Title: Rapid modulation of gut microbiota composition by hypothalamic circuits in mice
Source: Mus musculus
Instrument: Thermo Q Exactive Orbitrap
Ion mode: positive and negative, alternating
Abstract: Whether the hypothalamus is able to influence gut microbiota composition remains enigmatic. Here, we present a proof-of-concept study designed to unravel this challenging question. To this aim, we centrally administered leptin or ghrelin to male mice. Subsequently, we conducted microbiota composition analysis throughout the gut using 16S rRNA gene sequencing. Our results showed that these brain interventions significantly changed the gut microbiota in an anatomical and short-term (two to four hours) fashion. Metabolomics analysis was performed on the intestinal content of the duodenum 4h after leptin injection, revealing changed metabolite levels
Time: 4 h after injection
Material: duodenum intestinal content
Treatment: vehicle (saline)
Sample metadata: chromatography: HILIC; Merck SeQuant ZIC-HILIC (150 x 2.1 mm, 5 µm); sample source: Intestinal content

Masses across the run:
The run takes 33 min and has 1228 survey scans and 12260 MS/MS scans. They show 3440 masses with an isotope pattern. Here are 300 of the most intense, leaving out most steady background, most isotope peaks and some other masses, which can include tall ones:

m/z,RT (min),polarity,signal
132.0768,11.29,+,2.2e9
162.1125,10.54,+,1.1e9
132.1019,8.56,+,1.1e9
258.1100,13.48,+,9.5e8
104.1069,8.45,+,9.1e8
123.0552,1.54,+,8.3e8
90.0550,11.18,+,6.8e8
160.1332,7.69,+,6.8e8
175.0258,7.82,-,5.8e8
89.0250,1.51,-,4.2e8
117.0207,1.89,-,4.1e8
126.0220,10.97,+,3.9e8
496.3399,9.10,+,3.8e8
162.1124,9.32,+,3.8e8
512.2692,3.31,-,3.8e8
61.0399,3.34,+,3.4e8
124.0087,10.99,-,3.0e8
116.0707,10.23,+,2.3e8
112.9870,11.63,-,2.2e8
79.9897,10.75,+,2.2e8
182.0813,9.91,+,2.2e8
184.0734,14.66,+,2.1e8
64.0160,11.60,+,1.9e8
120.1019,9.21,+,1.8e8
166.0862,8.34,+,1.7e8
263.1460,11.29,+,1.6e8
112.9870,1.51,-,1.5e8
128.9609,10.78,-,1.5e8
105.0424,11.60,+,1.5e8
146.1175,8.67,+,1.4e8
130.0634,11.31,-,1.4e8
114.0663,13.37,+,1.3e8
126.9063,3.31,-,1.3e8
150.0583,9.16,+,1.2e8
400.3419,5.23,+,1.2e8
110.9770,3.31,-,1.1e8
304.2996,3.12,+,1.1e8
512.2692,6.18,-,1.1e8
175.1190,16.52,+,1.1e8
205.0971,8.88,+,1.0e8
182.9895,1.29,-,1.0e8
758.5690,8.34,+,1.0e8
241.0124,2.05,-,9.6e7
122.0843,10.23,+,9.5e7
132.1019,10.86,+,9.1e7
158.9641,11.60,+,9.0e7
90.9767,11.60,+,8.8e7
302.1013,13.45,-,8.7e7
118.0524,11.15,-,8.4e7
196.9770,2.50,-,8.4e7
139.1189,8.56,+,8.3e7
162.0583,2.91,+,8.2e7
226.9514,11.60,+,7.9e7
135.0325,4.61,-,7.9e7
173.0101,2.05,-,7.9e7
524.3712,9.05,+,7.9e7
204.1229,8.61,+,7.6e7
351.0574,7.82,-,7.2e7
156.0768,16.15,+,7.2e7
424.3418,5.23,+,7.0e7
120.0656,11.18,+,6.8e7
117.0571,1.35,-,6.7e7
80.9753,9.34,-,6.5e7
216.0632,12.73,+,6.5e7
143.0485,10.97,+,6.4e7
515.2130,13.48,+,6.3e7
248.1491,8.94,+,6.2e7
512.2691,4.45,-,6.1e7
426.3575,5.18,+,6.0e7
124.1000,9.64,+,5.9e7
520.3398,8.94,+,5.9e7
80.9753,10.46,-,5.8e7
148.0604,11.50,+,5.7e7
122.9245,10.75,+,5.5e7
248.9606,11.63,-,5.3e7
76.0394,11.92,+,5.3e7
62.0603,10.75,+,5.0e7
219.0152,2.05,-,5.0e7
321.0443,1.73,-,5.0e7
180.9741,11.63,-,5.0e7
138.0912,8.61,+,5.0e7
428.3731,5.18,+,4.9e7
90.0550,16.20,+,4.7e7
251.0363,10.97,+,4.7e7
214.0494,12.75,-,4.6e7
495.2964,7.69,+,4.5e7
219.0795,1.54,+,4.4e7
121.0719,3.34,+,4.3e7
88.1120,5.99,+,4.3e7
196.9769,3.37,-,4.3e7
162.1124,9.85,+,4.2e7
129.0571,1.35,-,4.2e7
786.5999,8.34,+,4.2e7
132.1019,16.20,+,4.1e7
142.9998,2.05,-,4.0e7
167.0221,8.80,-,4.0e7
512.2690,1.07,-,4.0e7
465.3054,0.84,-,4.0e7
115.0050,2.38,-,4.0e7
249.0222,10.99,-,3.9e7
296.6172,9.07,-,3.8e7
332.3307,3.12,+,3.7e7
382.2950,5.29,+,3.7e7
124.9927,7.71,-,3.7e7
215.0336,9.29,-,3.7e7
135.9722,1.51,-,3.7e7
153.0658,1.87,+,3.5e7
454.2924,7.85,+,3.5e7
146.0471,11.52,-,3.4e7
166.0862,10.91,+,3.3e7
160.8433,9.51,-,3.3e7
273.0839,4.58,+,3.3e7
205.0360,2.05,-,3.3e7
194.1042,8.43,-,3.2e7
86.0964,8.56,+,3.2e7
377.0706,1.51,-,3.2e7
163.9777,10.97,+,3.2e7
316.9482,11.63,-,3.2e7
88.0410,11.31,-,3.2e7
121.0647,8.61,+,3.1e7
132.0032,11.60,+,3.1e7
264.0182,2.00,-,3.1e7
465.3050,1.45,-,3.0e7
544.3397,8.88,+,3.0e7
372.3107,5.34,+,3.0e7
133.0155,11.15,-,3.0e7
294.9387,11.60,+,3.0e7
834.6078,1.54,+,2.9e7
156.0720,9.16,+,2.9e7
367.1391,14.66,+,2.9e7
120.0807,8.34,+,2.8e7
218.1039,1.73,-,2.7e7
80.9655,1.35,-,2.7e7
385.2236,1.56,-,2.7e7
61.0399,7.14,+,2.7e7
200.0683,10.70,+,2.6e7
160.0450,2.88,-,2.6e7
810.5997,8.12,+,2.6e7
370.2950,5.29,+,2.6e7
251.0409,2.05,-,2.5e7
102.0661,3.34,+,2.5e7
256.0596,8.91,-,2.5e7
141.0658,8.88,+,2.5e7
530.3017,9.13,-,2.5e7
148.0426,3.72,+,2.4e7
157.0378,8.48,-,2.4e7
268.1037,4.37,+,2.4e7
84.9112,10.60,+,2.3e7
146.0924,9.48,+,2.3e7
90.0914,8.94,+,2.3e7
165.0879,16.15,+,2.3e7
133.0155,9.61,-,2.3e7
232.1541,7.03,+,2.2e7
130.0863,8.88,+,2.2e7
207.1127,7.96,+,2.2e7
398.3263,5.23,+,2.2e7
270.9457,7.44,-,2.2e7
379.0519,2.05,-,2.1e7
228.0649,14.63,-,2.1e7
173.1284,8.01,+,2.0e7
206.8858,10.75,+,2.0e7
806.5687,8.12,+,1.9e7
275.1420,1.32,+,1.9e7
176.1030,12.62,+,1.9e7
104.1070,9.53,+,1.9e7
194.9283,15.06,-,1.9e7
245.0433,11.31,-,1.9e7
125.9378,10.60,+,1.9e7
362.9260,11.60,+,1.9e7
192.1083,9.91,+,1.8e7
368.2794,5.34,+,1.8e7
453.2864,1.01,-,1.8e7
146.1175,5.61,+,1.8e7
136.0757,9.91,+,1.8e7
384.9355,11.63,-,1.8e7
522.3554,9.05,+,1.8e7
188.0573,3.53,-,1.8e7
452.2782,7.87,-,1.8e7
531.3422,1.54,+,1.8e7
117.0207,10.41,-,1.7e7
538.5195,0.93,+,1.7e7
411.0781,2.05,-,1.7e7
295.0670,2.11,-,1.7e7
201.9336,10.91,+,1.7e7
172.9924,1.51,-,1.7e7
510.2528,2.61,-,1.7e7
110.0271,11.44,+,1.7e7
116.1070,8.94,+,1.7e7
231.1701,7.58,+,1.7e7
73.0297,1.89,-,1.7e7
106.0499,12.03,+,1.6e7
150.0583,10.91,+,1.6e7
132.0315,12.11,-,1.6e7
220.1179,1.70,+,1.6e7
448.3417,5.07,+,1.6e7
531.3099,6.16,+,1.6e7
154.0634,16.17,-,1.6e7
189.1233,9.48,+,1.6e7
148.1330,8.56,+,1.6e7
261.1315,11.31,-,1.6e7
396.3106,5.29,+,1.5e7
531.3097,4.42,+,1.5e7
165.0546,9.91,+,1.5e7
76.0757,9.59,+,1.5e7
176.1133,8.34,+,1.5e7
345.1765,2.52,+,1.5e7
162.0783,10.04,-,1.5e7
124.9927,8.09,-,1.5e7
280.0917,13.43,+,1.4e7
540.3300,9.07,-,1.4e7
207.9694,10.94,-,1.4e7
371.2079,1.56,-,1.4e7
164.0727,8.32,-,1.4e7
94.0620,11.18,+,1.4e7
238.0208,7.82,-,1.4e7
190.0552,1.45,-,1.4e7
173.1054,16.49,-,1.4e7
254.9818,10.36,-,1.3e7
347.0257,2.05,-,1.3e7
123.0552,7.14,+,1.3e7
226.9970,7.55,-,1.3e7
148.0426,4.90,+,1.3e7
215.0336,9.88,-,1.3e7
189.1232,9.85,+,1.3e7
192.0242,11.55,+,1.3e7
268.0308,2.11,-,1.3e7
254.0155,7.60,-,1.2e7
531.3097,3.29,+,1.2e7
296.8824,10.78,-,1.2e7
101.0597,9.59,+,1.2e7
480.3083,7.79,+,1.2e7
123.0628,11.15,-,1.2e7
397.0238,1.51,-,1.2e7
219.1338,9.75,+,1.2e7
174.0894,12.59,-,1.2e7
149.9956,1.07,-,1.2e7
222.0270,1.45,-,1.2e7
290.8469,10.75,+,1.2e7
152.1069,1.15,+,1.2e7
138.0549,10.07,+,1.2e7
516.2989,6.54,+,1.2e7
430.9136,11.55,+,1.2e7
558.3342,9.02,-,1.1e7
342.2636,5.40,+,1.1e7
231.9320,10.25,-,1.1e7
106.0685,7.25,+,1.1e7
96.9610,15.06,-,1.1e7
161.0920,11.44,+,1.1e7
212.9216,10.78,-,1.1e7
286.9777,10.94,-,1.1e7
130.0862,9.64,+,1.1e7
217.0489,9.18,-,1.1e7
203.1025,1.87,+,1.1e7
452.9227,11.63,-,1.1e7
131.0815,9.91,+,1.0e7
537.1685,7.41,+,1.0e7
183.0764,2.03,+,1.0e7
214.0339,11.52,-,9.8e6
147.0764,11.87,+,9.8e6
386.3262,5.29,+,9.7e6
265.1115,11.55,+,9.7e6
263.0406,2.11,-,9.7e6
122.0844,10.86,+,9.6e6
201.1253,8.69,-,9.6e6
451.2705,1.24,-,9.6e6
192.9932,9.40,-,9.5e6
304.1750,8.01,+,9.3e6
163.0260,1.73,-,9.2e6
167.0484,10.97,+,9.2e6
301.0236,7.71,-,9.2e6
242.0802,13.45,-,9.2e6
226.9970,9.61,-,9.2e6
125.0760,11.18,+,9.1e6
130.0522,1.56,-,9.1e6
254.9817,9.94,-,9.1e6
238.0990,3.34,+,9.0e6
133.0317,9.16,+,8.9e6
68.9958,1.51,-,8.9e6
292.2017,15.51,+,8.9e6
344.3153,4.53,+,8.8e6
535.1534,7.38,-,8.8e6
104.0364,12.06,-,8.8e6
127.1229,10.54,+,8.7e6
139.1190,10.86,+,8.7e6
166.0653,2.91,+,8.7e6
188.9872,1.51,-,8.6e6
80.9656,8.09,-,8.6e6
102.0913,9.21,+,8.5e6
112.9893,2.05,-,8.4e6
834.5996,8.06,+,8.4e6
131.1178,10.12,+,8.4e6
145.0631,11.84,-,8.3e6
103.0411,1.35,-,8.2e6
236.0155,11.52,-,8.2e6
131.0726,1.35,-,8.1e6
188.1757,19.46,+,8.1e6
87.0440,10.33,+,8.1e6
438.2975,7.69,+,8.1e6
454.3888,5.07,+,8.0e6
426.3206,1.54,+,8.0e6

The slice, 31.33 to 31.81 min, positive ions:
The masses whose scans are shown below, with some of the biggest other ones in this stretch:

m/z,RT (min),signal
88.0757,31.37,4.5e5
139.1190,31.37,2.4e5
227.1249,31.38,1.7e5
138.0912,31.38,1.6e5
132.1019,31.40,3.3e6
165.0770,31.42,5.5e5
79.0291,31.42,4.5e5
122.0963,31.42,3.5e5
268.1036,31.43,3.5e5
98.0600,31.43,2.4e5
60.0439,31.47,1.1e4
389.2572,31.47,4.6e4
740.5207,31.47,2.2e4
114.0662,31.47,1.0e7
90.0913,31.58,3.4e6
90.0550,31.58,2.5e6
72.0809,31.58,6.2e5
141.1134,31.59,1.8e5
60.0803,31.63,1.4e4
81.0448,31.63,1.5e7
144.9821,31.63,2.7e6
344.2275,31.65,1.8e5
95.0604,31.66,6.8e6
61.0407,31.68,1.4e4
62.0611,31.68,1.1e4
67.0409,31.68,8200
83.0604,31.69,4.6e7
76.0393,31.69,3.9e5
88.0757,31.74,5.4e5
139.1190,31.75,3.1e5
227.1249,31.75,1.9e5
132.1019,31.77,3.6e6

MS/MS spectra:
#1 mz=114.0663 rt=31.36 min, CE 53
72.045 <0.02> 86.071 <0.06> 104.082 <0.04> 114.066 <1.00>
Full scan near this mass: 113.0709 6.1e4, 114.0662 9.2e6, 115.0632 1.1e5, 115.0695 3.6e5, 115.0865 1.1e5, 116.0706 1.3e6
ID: Likely Creatinine, CN1CC(=O)NC1=N (C4H7N3O, [M+H]+). Confidence 0.71.
Peak assignments:
  72.045 C3H6NO+
  86.071 C3H8N3+
  114.066 C4H8N3O+ precursor
Chance of each structure:
  Creatinine, CN1CC(=O)NC1=N as [M+H]+ 71%
  Creatine, CN(CC(=O)O)C(=N)N as [M+H-H2O]+ 5%
  other 24%

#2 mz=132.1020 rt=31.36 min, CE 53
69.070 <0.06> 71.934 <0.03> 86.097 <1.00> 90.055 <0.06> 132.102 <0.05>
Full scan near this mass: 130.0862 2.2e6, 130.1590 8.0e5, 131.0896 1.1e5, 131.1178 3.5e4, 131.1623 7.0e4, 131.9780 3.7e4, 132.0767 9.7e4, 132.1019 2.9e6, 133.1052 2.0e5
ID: Tentatively Leucine, CC(C)CC(N)C(=O)O or a related isomer (C6H13NO2, [M+H]+). Confidence 0.55. Class: Carboxylic acids and derivatives.
Peak assignments:
  69.070 C5H9+
  86.097 C5H12N+
  90.055 C3H8NO2+
  132.102 C6H14NO2+ precursor
Chance of each structure for C6H13NO2 [M+H]+:
  Leucine, CC(C)CC(N)C(=O)O 39%
  Isoleucine, CCC(C)C(N)C(=O)O 10%
  other 51%

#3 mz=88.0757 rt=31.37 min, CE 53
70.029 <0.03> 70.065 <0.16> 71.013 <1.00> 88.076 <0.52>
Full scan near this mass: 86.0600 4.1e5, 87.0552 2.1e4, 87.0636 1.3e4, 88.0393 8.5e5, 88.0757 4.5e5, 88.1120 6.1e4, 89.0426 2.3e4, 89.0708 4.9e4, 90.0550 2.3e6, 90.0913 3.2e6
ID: The ion is C4H10NO+. This scan alone may not settle the call. Much of the strong signal is not assigned to this ion. The spectrum may be mixed.

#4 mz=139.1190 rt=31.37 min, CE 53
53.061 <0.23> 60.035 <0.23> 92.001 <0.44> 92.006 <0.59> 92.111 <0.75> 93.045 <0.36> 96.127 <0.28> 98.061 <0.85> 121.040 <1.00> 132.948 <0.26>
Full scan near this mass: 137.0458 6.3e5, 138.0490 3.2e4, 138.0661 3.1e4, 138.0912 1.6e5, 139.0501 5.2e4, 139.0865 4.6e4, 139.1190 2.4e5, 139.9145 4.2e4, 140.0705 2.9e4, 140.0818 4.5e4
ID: No confident formula. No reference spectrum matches.

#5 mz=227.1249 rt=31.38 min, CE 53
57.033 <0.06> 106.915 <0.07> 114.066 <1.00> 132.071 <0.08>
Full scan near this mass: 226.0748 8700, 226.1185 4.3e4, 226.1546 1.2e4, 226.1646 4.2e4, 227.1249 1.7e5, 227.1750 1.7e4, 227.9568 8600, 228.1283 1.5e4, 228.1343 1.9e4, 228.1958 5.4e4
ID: The ion is C8H15N6O2+. This scan alone may not settle the call. Confidence 0.96.
Peak assignments:
  57.033 C3H5O+
  114.066 C4H8N3O+

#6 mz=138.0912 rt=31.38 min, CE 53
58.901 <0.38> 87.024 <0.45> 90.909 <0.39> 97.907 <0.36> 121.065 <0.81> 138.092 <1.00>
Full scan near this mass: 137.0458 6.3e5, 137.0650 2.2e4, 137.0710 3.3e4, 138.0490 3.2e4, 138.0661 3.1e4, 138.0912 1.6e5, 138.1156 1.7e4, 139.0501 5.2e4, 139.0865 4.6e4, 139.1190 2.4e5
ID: The ion is C8H12NO+.

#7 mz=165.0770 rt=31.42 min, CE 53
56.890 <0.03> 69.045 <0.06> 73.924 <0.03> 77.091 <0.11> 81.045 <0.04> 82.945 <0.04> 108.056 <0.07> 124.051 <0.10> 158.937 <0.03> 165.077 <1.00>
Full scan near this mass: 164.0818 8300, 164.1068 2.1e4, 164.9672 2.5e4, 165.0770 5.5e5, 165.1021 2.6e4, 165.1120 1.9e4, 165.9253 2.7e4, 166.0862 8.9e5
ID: The ion is C7H9N4O+. Confidence 0.97.
Peak assignments:
  69.045 C3H5N2+
  81.045 C4H5N2+
  108.056 C5H6N3+
  124.051 C5H6N3O+
  165.077 C7H9N4O+ precursor

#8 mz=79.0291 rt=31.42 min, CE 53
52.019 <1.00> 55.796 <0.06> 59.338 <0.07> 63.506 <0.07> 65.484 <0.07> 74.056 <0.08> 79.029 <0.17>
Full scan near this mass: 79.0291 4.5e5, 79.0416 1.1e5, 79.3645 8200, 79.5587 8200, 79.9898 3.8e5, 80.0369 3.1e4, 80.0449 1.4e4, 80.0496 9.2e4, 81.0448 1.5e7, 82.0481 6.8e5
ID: Likely formula C4H2N2 ([M+H]+, ion C4H3N2+). This scan alone may not settle the call. Confidence 0.78.
Peak assignments:
  52.019 C3H2N+
  79.029 C4H3N2+ precursor

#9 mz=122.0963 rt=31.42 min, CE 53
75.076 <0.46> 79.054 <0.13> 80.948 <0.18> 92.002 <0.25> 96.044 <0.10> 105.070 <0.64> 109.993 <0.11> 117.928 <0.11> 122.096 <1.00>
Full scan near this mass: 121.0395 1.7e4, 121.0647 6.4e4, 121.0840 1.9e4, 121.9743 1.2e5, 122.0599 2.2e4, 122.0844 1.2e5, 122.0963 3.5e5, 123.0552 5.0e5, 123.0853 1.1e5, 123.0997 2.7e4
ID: The ion is C8H12N+.

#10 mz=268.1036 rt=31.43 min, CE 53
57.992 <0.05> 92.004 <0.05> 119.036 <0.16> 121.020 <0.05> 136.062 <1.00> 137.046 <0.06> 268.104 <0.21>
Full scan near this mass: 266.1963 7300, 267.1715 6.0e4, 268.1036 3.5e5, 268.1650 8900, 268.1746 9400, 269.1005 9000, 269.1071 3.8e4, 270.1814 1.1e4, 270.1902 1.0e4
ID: Likely Adenosine, Nc1ncnc2c1ncn2C1OC(CO)C(O)C1O (C10H13N5O4, [M+H]+). Confidence 0.84. Class: Purine nucleosides.
Peak assignments:
  57.992 CNO2+
  119.036 C5H3N4+
  136.062 C5H6N5+ protonated adenine
  137.046 C5H5N4O+
  268.104 C10H14N5O4+ precursor
Chance of each structure for C10H13N5O4 [M+H]+:
  Adenosine, Nc1ncnc2c1ncn2C1OC(CO)C(O)C1O 84%
  other 16%

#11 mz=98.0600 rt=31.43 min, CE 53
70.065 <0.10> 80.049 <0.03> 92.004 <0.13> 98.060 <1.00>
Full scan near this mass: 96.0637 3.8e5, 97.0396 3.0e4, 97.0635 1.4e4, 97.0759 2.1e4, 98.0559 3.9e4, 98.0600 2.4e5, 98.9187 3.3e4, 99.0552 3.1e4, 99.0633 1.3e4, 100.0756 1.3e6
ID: The ion is C5H8NO+. Confidence 0.95.
Peak assignments:
  70.065 C4H8N+
  80.049 C5H6N+
  98.060 C5H8NO+ precursor
Chance of each structure for C5H7NO [M+H]+:
  2-amino-3-ethenylcyclopropan-1-one, C=CC1C(=O)C1N 6%
  4-methyl-2,4-dihydropyrrol-3-one, CC1C=NCC1=O 4%
  other 90%

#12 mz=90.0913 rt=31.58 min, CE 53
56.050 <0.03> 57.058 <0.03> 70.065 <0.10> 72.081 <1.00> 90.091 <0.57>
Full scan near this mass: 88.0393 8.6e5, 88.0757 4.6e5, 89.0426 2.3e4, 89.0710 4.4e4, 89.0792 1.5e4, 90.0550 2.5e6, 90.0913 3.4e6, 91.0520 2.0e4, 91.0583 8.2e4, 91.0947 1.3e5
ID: Likely Dimethylethanolamine, CN(C)CCO (C4H11NO, [M+H]+). Confidence 0.77.
Peak assignments:
  72.081 C4H10N+
  90.091 C4H12NO+ precursor
Chance of each structure for C4H11NO [M+H]+:
  Dimethylethanolamine, CN(C)CCO 77%
  other 23%

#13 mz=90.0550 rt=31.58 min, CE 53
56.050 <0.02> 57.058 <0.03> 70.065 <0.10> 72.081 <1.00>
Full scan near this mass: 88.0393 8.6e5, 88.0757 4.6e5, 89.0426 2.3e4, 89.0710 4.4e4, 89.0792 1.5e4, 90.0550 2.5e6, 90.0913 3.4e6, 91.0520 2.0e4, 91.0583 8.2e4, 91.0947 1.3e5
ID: The ion is C3H8NO2+. Much of the strong signal is not assigned to this ion. The spectrum may be mixed.

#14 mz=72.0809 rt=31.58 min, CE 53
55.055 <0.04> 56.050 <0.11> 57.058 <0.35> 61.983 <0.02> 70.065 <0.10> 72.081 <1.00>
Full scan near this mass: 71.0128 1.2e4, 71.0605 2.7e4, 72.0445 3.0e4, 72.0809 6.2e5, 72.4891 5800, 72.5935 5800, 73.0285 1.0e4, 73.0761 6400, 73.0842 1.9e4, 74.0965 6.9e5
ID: The ion is C4H10N+. Confidence 1.00.
Peak assignments:
  55.055 C4H7+
  56.050 C3H6N+
  72.081 C4H10N+ precursor

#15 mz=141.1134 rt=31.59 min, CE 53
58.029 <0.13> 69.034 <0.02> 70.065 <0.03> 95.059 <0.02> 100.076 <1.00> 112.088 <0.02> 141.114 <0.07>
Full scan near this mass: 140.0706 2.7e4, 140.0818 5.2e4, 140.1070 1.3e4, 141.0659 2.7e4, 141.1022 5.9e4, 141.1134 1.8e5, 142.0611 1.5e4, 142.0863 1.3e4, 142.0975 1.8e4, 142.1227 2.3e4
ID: Tentative composition C6H13N4+.

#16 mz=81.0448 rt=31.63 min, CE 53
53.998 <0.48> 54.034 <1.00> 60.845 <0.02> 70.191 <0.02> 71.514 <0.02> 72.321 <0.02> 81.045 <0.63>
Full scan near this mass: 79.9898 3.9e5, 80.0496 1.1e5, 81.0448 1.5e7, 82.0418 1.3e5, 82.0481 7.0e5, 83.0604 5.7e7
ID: Likely formula C4H4N2 ([M+H]+, ion C4H5N2+). Confidence 0.88.
Peak assignments:
  54.034 C3H4N+
  81.045 C4H5N2+ precursor
Chance of each structure for C4H4N2 [M+H]+:
  Pyrimidine, c1cncnc1 29%
  Pyridazine, c1ccnnc1 7%
  Pyrazine, c1cnccn1 7%
  other 57%

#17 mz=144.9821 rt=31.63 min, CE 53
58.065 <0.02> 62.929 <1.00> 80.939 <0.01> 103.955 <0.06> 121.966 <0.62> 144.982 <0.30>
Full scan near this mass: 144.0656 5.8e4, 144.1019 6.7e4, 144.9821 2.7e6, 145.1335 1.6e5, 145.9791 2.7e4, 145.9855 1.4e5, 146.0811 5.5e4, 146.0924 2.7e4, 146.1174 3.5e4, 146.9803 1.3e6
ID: Likely inorganic or metal-containing ion. Confidence 0.80.

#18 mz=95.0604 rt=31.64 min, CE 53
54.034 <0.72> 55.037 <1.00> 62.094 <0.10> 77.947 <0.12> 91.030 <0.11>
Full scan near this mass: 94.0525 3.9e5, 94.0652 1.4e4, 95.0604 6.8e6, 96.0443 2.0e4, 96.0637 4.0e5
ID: Tentative composition C5H7N2+. Much of the strong signal is not assigned to this ion.

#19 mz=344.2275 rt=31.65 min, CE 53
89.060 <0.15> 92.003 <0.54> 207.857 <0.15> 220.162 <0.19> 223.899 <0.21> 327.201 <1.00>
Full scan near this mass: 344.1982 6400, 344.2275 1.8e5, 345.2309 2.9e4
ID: Likely heptaethylene glycol, OCCOCCOCCOCCOCCOCCOCCO (C14H30O8, [M+NH4]+). This scan alone may not settle the call. Confidence 0.81.
Peak assignments:
  89.060 C4H9O2+ (piece *CCOCCO)
  327.201 C14H31O8+
Chance of each structure for C14H30O8 [M+NH4]+:
  heptaethylene glycol, OCCOCCOCCOCCOCCOCCOCCO 81%
  other 19%

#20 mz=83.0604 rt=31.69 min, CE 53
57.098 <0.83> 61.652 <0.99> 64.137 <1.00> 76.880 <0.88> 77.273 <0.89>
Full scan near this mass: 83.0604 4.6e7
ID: The ion is C4H7N2+. This scan alone may not settle the call. Much of the strong signal is not assigned to this ion.

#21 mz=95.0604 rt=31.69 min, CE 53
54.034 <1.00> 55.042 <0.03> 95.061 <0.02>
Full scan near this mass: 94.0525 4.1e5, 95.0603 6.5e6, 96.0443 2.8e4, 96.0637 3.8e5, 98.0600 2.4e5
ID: The ion is C5H7N2+. Confidence 1.00.
Peak assignments:
  54.034 C3H4N+
  95.061 C5H7N2+ precursor

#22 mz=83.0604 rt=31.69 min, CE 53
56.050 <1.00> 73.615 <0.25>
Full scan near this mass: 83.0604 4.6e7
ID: Likely formula C4H6N2 ([M+H]+, ion C4H7N2+). This scan alone may not settle the call. Confidence 0.75.
Peak assignments:
  56.050 C3H6N+
Chance of each structure for C4H6N2 [M+H]+:
  Fomepizole, Cc1cn[nH]c1 33%
  1-Methylimidazole, Cn1ccnc1 7%
  4-methylimidazole, Cc1cnc[nH]1 3%
  other 57%

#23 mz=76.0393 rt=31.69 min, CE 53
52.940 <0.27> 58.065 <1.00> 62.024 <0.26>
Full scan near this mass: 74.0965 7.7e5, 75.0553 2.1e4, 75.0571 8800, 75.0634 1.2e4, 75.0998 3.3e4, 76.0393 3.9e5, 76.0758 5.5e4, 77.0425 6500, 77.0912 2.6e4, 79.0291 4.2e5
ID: Likely formula C2H5NO2 ([M+H]+, ion C2H6NO2+). Much of the strong signal is not assigned to this ion.

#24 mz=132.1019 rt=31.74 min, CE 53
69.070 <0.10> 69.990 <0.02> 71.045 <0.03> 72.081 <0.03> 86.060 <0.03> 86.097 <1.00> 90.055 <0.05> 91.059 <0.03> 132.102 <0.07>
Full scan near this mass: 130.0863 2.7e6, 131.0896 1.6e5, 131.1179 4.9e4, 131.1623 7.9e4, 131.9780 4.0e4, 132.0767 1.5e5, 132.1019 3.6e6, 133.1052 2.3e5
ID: Tentatively Leucine, CC(C)CC(N)C(=O)O or a related isomer (C6H13NO2, [M+H]+). Confidence 0.54. Class: Carboxylic acids and derivatives.
Peak assignments:
  69.070 C5H9+
  86.097 C5H12N+
  90.055 C3H8NO2+
  132.102 C6H14NO2+ precursor

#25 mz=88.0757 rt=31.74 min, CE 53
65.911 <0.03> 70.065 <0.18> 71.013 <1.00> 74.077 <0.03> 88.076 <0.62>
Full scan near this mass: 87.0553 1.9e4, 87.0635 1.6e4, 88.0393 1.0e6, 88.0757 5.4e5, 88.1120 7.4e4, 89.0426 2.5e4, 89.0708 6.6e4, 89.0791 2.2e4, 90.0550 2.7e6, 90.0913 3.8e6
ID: Likely formula C4H9NO ([M+H]+, ion C4H10NO+). The spectrum may be mixed.

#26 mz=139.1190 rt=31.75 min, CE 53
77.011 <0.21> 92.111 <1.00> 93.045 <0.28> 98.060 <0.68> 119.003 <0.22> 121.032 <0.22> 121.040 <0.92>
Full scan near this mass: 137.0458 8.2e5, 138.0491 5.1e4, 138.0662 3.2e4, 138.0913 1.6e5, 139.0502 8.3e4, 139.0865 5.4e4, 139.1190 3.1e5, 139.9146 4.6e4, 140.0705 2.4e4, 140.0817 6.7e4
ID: No confident formula. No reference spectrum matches.

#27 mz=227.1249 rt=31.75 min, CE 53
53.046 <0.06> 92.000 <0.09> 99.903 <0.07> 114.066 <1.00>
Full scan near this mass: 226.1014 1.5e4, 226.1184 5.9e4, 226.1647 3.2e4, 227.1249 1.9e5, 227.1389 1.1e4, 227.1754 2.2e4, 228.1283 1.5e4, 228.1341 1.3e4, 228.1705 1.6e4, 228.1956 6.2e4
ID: The ion is C8H15N6O2+. This scan alone may not settle the call. Confidence 0.96.
Peak assignments:
  114.066 C4H8N3O+

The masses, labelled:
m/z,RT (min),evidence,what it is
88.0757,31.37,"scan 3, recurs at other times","probably C4H10NO+ (the spectrum may be mixed) (perhaps background, or a peak's tail)"
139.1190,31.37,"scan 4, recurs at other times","unlabelled (perhaps background, or a peak's tail)"
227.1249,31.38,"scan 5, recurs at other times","probably C8H15N6O2+ (perhaps background, or a peak's tail)"
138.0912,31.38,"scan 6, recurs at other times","probably C8H12NO+ (perhaps background, or a peak's tail)"
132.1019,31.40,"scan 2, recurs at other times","tentatively Leucine or an isomer, C6H13NO2 [M+H]+ (perhaps background, or a peak's tail)"
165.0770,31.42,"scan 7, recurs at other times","C7H9N4O+ (perhaps background, or a peak's tail)"
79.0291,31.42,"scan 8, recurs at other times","probably C4H2N2 [M+H]+ (perhaps background, or a peak's tail)"
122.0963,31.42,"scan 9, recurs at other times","probably C8H12N+ (perhaps background, or a peak's tail)"
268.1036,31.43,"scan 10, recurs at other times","likely Adenosine, C10H13N5O4 [M+H]+ (perhaps background, or a peak's tail)"
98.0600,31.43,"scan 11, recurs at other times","C5H8NO+ (perhaps background, or a peak's tail)"
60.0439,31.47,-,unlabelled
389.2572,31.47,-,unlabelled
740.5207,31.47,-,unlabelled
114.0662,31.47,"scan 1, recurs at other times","likely Creatinine, C4H7N3O [M+H]+ (perhaps background, or a peak's tail)"
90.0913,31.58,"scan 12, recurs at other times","likely Dimethylethanolamine, C4H11NO [M+H]+ (perhaps background, or a peak's tail)"
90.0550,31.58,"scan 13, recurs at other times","probably C3H8NO2+ (the spectrum may be mixed) (perhaps background, or a peak's tail)"
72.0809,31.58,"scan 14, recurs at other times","C4H10N+ (perhaps background, or a peak's tail)"
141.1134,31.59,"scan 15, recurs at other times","tentatively C6H13N4+ (perhaps background, or a peak's tail)"
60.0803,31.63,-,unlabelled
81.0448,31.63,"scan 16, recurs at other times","probably C4H4N2 [M+H]+ (perhaps background, or a peak's tail)"
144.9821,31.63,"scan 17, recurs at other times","probably an inorganic or metal-containing ion (perhaps background, or a peak's tail)"
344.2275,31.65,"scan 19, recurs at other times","likely heptaethylene glycol, C14H30O8 [M+NH4]+, usually a lab contaminant (perhaps background, or a peak's tail)"
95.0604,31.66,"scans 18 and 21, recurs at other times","tentatively C5H7N2+ (the spectrum may be mixed) (perhaps background, or a peak's tail)"
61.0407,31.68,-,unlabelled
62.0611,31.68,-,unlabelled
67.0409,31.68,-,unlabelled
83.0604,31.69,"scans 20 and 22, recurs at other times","probably C4H6N2 [M+H]+ (perhaps background, or a peak's tail)"
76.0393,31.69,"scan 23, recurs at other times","probably C2H5NO2 [M+H]+ (the spectrum may be mixed) (perhaps background, or a peak's tail)"
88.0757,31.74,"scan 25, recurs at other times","probably C4H9NO [M+H]+ (the spectrum may be mixed) (perhaps background, or a peak's tail)"
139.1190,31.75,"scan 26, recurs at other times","unlabelled (perhaps background, or a peak's tail)"
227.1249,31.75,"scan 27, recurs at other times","probably C8H15N6O2+ (perhaps background, or a peak's tail)"
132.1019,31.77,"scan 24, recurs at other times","tentatively Leucine or an isomer, C6H13NO2 [M+H]+ (perhaps background, or a peak's tail)"